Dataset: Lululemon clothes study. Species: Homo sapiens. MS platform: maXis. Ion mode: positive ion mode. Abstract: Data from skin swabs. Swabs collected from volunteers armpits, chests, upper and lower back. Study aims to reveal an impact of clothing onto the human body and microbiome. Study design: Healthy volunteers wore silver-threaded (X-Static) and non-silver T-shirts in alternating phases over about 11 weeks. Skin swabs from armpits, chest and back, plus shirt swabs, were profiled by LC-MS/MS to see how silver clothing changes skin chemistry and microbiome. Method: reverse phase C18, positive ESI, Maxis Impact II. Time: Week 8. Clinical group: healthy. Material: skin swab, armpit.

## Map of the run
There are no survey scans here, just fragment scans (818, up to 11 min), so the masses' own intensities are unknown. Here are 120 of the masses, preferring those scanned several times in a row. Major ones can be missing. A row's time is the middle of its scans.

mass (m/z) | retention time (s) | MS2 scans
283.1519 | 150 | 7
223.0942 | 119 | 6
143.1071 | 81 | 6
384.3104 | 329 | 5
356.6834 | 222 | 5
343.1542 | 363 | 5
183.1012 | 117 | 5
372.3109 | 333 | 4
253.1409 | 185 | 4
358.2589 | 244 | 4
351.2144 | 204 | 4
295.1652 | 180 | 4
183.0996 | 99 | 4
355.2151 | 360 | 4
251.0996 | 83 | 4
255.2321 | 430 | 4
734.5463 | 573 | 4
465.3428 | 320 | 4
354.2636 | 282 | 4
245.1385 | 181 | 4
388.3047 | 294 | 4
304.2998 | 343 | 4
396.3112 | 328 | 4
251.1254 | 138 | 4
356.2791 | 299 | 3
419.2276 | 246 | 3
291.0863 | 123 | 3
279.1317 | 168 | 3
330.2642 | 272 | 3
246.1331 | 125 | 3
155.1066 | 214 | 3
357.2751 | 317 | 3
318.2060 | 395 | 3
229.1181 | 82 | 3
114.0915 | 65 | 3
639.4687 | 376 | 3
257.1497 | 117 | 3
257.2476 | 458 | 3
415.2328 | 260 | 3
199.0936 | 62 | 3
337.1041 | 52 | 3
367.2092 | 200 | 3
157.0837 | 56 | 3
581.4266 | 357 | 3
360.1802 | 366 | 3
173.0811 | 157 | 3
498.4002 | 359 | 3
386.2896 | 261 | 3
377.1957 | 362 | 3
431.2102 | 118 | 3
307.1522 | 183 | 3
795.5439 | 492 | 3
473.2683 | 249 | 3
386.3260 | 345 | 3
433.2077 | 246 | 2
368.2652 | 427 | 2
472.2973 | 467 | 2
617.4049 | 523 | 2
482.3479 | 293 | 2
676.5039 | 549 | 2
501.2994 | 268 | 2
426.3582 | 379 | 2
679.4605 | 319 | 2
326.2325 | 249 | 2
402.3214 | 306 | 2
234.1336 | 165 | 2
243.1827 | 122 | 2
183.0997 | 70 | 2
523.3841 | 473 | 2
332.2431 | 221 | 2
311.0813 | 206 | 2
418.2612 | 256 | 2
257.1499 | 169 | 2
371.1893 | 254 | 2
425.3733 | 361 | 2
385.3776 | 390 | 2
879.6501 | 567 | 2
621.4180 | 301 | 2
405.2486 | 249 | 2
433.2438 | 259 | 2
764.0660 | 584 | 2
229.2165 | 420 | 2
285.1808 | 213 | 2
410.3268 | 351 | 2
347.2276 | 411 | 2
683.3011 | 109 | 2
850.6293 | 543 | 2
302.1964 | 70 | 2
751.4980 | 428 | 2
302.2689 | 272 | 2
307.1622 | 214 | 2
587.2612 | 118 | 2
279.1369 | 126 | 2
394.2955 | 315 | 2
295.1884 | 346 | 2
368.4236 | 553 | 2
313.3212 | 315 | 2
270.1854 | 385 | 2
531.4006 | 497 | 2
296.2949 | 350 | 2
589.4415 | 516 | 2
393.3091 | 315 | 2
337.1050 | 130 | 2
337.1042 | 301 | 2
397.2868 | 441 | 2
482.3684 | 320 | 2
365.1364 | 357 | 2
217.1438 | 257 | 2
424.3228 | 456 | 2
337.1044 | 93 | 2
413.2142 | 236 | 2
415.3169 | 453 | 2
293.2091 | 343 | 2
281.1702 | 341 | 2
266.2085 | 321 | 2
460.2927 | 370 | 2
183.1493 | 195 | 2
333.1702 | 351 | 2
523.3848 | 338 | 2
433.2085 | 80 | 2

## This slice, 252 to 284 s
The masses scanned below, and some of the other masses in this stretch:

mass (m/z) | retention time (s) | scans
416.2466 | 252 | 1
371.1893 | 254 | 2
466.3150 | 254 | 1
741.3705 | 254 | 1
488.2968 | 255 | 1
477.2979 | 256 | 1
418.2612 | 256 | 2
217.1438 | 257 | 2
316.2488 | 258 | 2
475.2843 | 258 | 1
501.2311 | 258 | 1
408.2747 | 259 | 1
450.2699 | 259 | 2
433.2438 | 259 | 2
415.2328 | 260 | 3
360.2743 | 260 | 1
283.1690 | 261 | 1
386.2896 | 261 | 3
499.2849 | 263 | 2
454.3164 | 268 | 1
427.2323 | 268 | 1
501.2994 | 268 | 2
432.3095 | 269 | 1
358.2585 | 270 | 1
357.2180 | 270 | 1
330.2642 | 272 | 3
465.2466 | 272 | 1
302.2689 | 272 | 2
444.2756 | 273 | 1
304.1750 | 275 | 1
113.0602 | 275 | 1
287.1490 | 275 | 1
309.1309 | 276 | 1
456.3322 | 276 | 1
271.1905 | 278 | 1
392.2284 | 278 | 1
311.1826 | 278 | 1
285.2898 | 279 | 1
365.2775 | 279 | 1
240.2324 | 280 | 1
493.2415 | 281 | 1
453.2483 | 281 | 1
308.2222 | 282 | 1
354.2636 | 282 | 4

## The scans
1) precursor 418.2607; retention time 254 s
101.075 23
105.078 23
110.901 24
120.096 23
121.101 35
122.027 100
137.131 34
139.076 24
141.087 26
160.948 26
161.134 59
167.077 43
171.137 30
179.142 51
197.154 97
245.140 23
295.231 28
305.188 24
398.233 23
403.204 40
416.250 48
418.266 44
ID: Tentative composition C21H40NO5S+. A better scan would help confirm this. (p = 0.79).
Annotated peaks:
  121.101 C9H13+
  122.027 C3H8NO2S+
  137.131 C10H17+
  139.076 C8H11O2+
  161.134 C12H17+
  171.137 C10H19O2+
  179.142 C12H19O+
  197.154 C12H21O2+
  245.140 C12H21O5+
  418.266 precursor

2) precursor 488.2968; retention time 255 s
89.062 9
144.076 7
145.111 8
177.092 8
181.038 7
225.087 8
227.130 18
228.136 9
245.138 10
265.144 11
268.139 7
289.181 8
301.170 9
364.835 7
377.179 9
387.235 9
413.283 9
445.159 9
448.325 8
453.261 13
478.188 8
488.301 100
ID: [M+Na]+ of C26H43NO6; probably glycocholic acid, CC(CCC(=O)NCC(=O)O)C1CCC2C3C(O)CC4CC(O)CCC4(C)C3CC(O)C12C or a near isomer. Another ion of the same compound would help confirm this. (p = 0.84).
Annotated peaks:
  177.092 C11H13O2+
  225.087 C13H14NaO2+
  289.181 C18H25O3+
  488.301 precursor

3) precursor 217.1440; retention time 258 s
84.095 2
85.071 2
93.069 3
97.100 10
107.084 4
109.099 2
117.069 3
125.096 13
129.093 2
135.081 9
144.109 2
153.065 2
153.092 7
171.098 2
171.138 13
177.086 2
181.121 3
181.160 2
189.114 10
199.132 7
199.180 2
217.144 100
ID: Tentatively azelaic acid monoethyl ester, CCOC(=O)CCCCCCCC(=O)O (C11H20O4, [M+H]+). (p = 0.66).
Annotated peaks:
  93.069 C7H9+
  97.100 C7H13+
  107.084 C8H11+
  117.069 C9H9+
  125.096 C8H13O+ (loss of C3H8O3)
  129.093 C7H13O2+ (loss of C4H8O2)
  135.081 C9H11O+
  153.092 C9H13O2+
  171.138 C10H19O2+ (loss of CH2O2)
  181.121 C11H17O2+ (loss of 2 H2O)
  189.114 C9H17O4+ (loss of C2H4)
  199.132 C11H19O3+ (loss of H2O)
  217.144 precursor
Chance of each structure for C11H20O4 [M+H]+:
  azelaic acid monoethyl ester, CCOC(=O)CCCCCCCC(=O)O, p=66%
  something else, p=34%

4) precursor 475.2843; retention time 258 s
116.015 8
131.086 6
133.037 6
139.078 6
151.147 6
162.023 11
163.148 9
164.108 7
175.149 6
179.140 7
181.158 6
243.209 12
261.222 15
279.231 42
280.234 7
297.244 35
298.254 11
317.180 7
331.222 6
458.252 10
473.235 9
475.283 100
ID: Tentative composition C23H43N2O6S+. A better scan would help confirm this. (p = 0.68).
Annotated peaks:
  116.015 C4H6NOS+
  131.086 C10H11+
  151.147 C11H19+
  162.023 C5H8NO3S+
  163.148 C12H19+
  164.108 C10H14NO+
  175.149 C13H19+
  179.140 C7H19N2O3+
  181.158 C12H21O+
  297.244 C18H33O3+
  317.180 C16H29O4S+
  458.252 C23H40NO6S+ (loss of NH3)
  475.283 precursor

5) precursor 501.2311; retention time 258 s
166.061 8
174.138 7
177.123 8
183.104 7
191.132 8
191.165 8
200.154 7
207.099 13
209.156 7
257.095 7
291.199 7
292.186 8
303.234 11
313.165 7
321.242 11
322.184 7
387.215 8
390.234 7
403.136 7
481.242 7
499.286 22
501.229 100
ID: Tentative composition C22H38NaO11+. Another ion of the same compound would help confirm this. (p = 0.89).
Annotated peaks:
  177.123 C10H18NaO+
  191.165 C10H23O3+
  207.099 C10H16NaO3+
  209.156 C13H21O2+
  303.234 C20H31O2+
  501.229 precursor

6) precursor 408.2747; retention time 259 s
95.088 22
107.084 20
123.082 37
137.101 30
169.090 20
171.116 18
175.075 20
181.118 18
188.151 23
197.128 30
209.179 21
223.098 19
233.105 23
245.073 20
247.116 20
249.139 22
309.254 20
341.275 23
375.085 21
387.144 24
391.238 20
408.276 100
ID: Tentative composition C23H38NO5+. A better scan would help confirm this. Some main peaks are unassigned, so the spectrum may be mixed.

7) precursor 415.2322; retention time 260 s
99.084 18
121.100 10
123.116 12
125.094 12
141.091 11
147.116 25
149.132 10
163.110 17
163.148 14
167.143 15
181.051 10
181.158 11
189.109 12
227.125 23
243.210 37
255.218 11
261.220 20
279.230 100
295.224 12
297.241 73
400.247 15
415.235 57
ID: Composition C21H35O8+; not identified further. A better scan would help confirm this. (p = 0.93).
Annotated peaks:
  121.100 C9H13+
  123.116 C9H15+
  125.094 C8H13O+
  141.091 C8H13O2+
  147.116 C11H15+
  149.132 C11H17+
  163.110 C11H15O+
  163.148 C12H19+
  167.143 C11H19O+
  181.051 C9H9O4+
  181.158 C12H21O+
  243.210 C18H27+
  261.220 C18H29O+
  279.230 C18H31O2+
  295.224 C18H31O3+
  297.241 C18H33O3+
  415.235 precursor

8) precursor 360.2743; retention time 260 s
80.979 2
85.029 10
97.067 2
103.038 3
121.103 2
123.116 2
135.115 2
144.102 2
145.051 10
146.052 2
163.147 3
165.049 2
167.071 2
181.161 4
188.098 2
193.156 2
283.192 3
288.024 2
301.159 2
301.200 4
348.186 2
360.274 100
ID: Fragments are those of a acylcarnitine. Mass fits CAR 12:0;O, C19H37NO5, as [M+H]+.
Annotated peaks:
  85.029 C4H5O2+
  103.038 C4H7O3+
  123.116 C9H15+
  144.102 C7H14NO2+
  145.051 C6H9O4+
  163.147 C12H19+
  167.071 C9H11O3+
  283.192 C16H27O4+
  301.200 C16H29O5+ (loss of C3H9N)
  360.274 precursor

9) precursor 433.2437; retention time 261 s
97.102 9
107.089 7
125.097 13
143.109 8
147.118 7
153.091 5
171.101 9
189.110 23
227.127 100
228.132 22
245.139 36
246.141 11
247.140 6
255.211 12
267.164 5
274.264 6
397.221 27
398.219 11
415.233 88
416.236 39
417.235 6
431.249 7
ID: Tentative composition C21H37O9+.
Annotated peaks:
  97.102 C7H13+
  125.097 C8H13O+
  147.118 C11H15+
  153.091 C9H13O2+
  171.101 C9H15O3+
  189.110 C9H17O4+
  227.127 C12H19O4+
  245.139 C12H21O5+
  255.211 C19H27+
  397.221 C21H33O7+ (loss of 2 H2O)
  415.233 C21H35O8+ (loss of H2O)

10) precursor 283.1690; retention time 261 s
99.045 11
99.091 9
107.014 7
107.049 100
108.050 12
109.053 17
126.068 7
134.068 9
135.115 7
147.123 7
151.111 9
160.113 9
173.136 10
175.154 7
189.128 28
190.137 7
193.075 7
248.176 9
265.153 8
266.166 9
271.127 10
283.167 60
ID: Tentative composition C19H23O2+. (p = 0.68).
Annotated peaks:
  99.045 C5H7O2+
  107.049 C7H7O+
  151.111 C10H15O+
  189.128 C13H17O+ (loss of C6H6O)
  283.167 precursor

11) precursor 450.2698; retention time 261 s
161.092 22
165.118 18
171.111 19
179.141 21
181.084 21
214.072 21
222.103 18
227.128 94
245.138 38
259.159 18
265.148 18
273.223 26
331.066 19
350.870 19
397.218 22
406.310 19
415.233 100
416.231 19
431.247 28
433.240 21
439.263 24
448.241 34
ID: Composition C21H40NO9+; not identified further. (p = 0.96). Class: Glycerolipids. A better scan would help confirm this.
Annotated peaks:
  214.072 C9H12NO5+
  227.128 C12H19O4+
  245.138 C12H21O5+
  273.223 C19H29O+
  397.218 C21H33O7+ (loss of 2 H2O + NH3)
  415.233 C21H35O8+ (loss of H2O + NH3)
  416.231 C20H34NO8+
  433.240 C21H37O9+ (loss of NH3)

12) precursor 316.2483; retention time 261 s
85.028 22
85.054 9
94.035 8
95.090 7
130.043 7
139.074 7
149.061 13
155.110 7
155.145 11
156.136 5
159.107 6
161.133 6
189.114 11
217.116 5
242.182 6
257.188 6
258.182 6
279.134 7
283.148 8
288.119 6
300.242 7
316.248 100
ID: Composition C17H34NO4+; not identified further. A better scan would help confirm this.

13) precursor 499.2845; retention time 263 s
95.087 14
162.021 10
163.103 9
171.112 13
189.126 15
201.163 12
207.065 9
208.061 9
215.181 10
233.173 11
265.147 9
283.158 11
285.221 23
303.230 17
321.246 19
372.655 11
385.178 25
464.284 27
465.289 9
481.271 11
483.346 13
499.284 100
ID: C25H43N2O6S+; most likely C25H42N2O6S as [M+H]+. No structure assigned. (p = 0.80). Class: Carboxylic acids and derivatives. A better scan would help confirm this.
Annotated peaks:
  95.087 C7H11+
  171.112 C8H15N2O2+
  189.126 C13H17O+
  201.163 C15H21+
  207.065 C11H11O4+
  208.061 C10H10NO4+
  233.173 C12H25O4+
  283.158 C12H27O5S+
  385.178 C18H29N2O5S+
  481.271 C25H41N2O5S+ (loss of H2O)
  499.284 precursor
Chance of each structure for C25H42N2O6S [M+H]+:
  CCCCCC(O)C(C=CC=CC=CCCCCCCC(=O)O)SCC(N)C(=O)NCC(=O)O (in silico), p=7%
  Leukotriene D-3, CCCCCCCCC=CC=CC=CC(SCC(N)C(=O)NCC(=O)O)C(O)CCCC(=O)O, p=4%
  something else, p=89%

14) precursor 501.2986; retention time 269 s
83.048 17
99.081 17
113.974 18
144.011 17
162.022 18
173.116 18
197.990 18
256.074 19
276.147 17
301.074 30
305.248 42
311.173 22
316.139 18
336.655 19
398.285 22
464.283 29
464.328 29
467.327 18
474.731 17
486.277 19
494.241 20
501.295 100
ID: Tentative composition C25H45N2O6S+. A better scan would help confirm this. (p = 0.76).
Annotated peaks:
  83.048 C5H7O+
  99.081 C6H11O+
  144.011 C5H6NO2S+
  162.022 C5H8NO3S+
  173.116 C9H17O3+
  276.147 C12H22NO6+
  301.074 C13H17O6S+
  501.295 precursor
Chance of each structure for C25H44N2O6S [M+H]+:
  CCCCCCCCCCC=CC=CC(SCC(N)C(=O)NCC(=O)O)C(O)CCCC(=O)O, p=26%
  something else, p=74%

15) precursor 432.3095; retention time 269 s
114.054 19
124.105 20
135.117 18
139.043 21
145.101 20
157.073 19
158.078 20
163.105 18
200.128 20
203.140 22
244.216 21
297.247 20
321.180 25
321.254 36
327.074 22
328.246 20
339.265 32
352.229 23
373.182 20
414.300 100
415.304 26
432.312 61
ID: Tentative composition C26H42NO4+. (p = 0.82).
Annotated peaks:
  114.054 C5H8NO2+
  135.117 C10H15+
  145.101 C11H13+
  200.128 C10H18NO3+
  321.254 C24H33+
  328.246 C18H34NO4+
  339.265 C24H35O+ (loss of C2H7NO3)
  352.229 C23H30NO2+
  414.300 C26H40NO3+ (loss of H2O)
  432.312 precursor

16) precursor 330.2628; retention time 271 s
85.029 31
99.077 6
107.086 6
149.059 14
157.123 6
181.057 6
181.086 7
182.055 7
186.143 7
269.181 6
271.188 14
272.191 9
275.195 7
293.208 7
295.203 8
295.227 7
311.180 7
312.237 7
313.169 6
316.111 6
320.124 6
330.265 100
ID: Tentative composition C18H36NO4+.

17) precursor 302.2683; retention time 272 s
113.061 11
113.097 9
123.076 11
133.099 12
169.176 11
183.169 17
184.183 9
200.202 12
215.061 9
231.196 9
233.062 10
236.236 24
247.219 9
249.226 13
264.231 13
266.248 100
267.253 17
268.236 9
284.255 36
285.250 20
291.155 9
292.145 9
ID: Tentative composition C17H36NO3+.

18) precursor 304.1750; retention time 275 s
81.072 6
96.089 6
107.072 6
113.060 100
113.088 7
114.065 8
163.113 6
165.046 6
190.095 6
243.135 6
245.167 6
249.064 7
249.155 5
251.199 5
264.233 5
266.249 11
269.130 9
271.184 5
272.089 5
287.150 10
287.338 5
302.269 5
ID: C14H26NO6+; most likely C14H22O6 as [M+NH4]+. No structure assigned. A better scan would help confirm this. (p = 0.91).
Annotated peaks:
  107.072 C4H11O3+
  113.060 C6H9O2+
  163.113 C11H15O+
  287.150 C14H23O6+ (loss of NH3)
Chance of each structure for C14H22O6 [M+NH4]+:
  C=C(C)C(=O)OCCOCCOCCOC(=O)C(=C)C, p=45%
  CC=CC(=O)OCCOCCOCCOC(=O)C=CC, p=4%
  something else, p=51%

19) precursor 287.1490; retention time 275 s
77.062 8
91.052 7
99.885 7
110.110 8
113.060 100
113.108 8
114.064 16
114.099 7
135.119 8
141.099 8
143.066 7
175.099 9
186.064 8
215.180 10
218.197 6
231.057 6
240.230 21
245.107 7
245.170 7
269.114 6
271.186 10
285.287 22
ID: Comes out with scan 18, and together they fit one molecule, C14H22O6, as [M+NH4]+ there and [M+H]+ here. So this ion is probably C14H23O6+.
Annotated peaks:
  113.060 C6H9O2+
Chance of each structure for C14H22O6 [M+H]+:
  C=C(C)C(=O)OCCOCCOCCOC(=O)C(=C)C, p=45%
  something else, p=55%

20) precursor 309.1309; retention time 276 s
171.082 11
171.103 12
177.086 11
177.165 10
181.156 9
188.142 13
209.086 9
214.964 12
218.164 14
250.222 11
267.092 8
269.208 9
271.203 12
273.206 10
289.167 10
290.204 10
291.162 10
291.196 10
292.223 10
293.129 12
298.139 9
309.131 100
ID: Comes out with scan 18, and together they fit one molecule, C14H22O6, as [M+NH4]+ there and [M+Na]+ here. That would make the ion C14H22NaO6+.

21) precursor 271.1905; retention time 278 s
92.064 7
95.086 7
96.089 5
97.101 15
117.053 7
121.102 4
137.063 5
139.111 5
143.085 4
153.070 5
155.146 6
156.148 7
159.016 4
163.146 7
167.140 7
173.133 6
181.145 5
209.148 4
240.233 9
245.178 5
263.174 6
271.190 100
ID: Tentative composition C15H27O4+.

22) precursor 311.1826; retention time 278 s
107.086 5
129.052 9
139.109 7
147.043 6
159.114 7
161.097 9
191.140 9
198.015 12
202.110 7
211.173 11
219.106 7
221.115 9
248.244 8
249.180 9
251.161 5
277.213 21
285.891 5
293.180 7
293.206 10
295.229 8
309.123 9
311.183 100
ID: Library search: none. No formula scored well. Mass differences fit C2H4O2 to 251.161. Fragments with one fitting formula: 107.086 C8H11+.

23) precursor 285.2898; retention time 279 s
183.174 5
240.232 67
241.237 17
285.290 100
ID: C17H37N2O+; most likely C17H36N2O as [M+H]+. No structure assigned. A better scan would help confirm this. (p = 0.75).
Annotated peaks:
  183.174 C12H23O+
  240.232 C15H30NO+ (loss of C2H7N)
  285.290 precursor
Chance of each structure for C17H36N2O [M+H]+:
  N-[2-(dimethylamino)ethyl]tridecanamide, CCCCCCCCCCCCC(=O)NCCN(C)C, p=6%
  N-[3-(Dimethylamino)propyl]dodecanamide, CCCCCCCCCCCC(=O)NCCCN(C)C, p=4%
  N-[3-(ethylamino)propyl]dodecanamide, CCCCCCCCCCCC(=O)NCCCNCC, p=4%
  something else, p=86%

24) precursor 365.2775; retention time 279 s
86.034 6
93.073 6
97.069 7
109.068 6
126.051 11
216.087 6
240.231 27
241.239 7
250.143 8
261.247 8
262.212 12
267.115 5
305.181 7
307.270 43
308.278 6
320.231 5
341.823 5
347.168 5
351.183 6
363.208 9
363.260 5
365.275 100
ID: Tentatively Lauramidopropyl betaine, CCCCCCCCCCCC(=O)NCCC[N+](C)(C)CC(=O)[O-] or a related isomer (C19H38N2O3, [M+Na]+). (p = 0.58).
Annotated peaks:
  126.051 C4H9NNaO2+
  240.231 C15H30NO+
  250.143 C12H21NNaO3+
  262.212 C15H29NNaO+
  307.270 C17H36N2NaO+ (loss of C2H2O2)
  365.275 precursor

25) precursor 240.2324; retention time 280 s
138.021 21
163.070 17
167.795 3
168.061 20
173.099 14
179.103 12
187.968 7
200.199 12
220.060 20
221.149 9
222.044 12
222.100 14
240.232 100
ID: Tentative composition C15H30NO+. A better scan would help confirm this.

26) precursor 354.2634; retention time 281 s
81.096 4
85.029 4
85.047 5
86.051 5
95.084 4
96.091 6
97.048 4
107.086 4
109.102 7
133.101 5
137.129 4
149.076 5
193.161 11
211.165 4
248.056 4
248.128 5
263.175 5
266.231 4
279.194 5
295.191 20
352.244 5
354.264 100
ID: Tentative composition C20H36NO4+.

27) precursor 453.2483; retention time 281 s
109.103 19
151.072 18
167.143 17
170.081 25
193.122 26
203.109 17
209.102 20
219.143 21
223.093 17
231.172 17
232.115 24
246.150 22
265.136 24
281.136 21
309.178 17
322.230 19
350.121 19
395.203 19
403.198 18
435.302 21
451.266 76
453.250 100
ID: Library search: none. No formula scored well. Fragments with one fitting formula: 109.103 C8H13+.

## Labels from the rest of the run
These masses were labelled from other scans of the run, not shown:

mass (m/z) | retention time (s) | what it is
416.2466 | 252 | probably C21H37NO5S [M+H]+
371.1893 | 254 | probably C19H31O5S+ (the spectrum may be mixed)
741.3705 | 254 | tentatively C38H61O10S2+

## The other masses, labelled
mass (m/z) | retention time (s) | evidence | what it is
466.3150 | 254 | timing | probably [M+H]+ of the molecule that gives 488.2968 (likely glycocholic acid or an isomer)
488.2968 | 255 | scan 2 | likely glycocholic acid or an isomer, C26H43NO6 [M+Na]+
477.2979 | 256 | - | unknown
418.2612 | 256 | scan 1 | tentatively C21H40NO5S+
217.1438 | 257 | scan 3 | tentatively azelaic acid monoethyl ester, C11H20O4 [M+H]+
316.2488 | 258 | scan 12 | probably C17H34NO4+
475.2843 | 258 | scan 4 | tentatively C23H43N2O6S+
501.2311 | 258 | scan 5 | tentatively C22H38NaO11+
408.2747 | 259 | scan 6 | tentatively C23H38NO5+ (the spectrum may be mixed)
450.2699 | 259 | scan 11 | probably C21H40NO9+
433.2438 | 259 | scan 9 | tentatively C21H37O9+
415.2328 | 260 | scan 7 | probably C21H35O8+
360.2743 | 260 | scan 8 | CAR 12:0;O, C19H37NO5 [M+H]+
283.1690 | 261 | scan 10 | tentatively C19H23O2+
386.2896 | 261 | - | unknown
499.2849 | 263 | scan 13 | probably C25H42N2O6S [M+H]+
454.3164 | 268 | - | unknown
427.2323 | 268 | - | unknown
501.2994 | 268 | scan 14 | tentatively C25H45N2O6S+
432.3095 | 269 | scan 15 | tentatively C26H42NO4+
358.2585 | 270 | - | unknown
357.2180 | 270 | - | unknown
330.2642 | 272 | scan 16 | tentatively C18H36NO4+
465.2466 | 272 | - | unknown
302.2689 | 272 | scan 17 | tentatively C17H36NO3+
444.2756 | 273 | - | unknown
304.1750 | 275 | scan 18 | probably C14H22O6 [M+NH4]+
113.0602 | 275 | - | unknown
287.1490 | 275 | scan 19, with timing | probably [M+H]+ of the molecule that gives 304.1750 (C14H22O6)
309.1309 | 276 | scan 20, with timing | probably [M+Na]+ of the molecule that gives 304.1750 (C14H22O6)
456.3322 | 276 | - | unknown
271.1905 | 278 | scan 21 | tentatively C15H27O4+
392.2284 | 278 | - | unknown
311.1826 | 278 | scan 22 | unknown
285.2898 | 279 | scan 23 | probably C17H36N2O [M+H]+
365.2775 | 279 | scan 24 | tentatively Lauramidopropyl betaine or an isomer, C19H38N2O3 [M+Na]+, usually a lab contaminant
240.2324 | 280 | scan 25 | tentatively C15H30NO+
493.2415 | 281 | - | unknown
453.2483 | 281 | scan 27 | unknown
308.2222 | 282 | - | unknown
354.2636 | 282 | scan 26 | tentatively C20H36NO4+

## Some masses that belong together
- At 255 s, 2 masses probably come from one molecule, likely glycocholic acid or an isomer (C26H43NO6): 488.2968 [M+Na]+ and 466.3150 [M+H]+.
- At 275 s, 3 masses probably come from one molecule, C14H22O6: 304.1750 [M+NH4]+, 287.1490 [M+H]+ and 309.1309 [M+Na]+.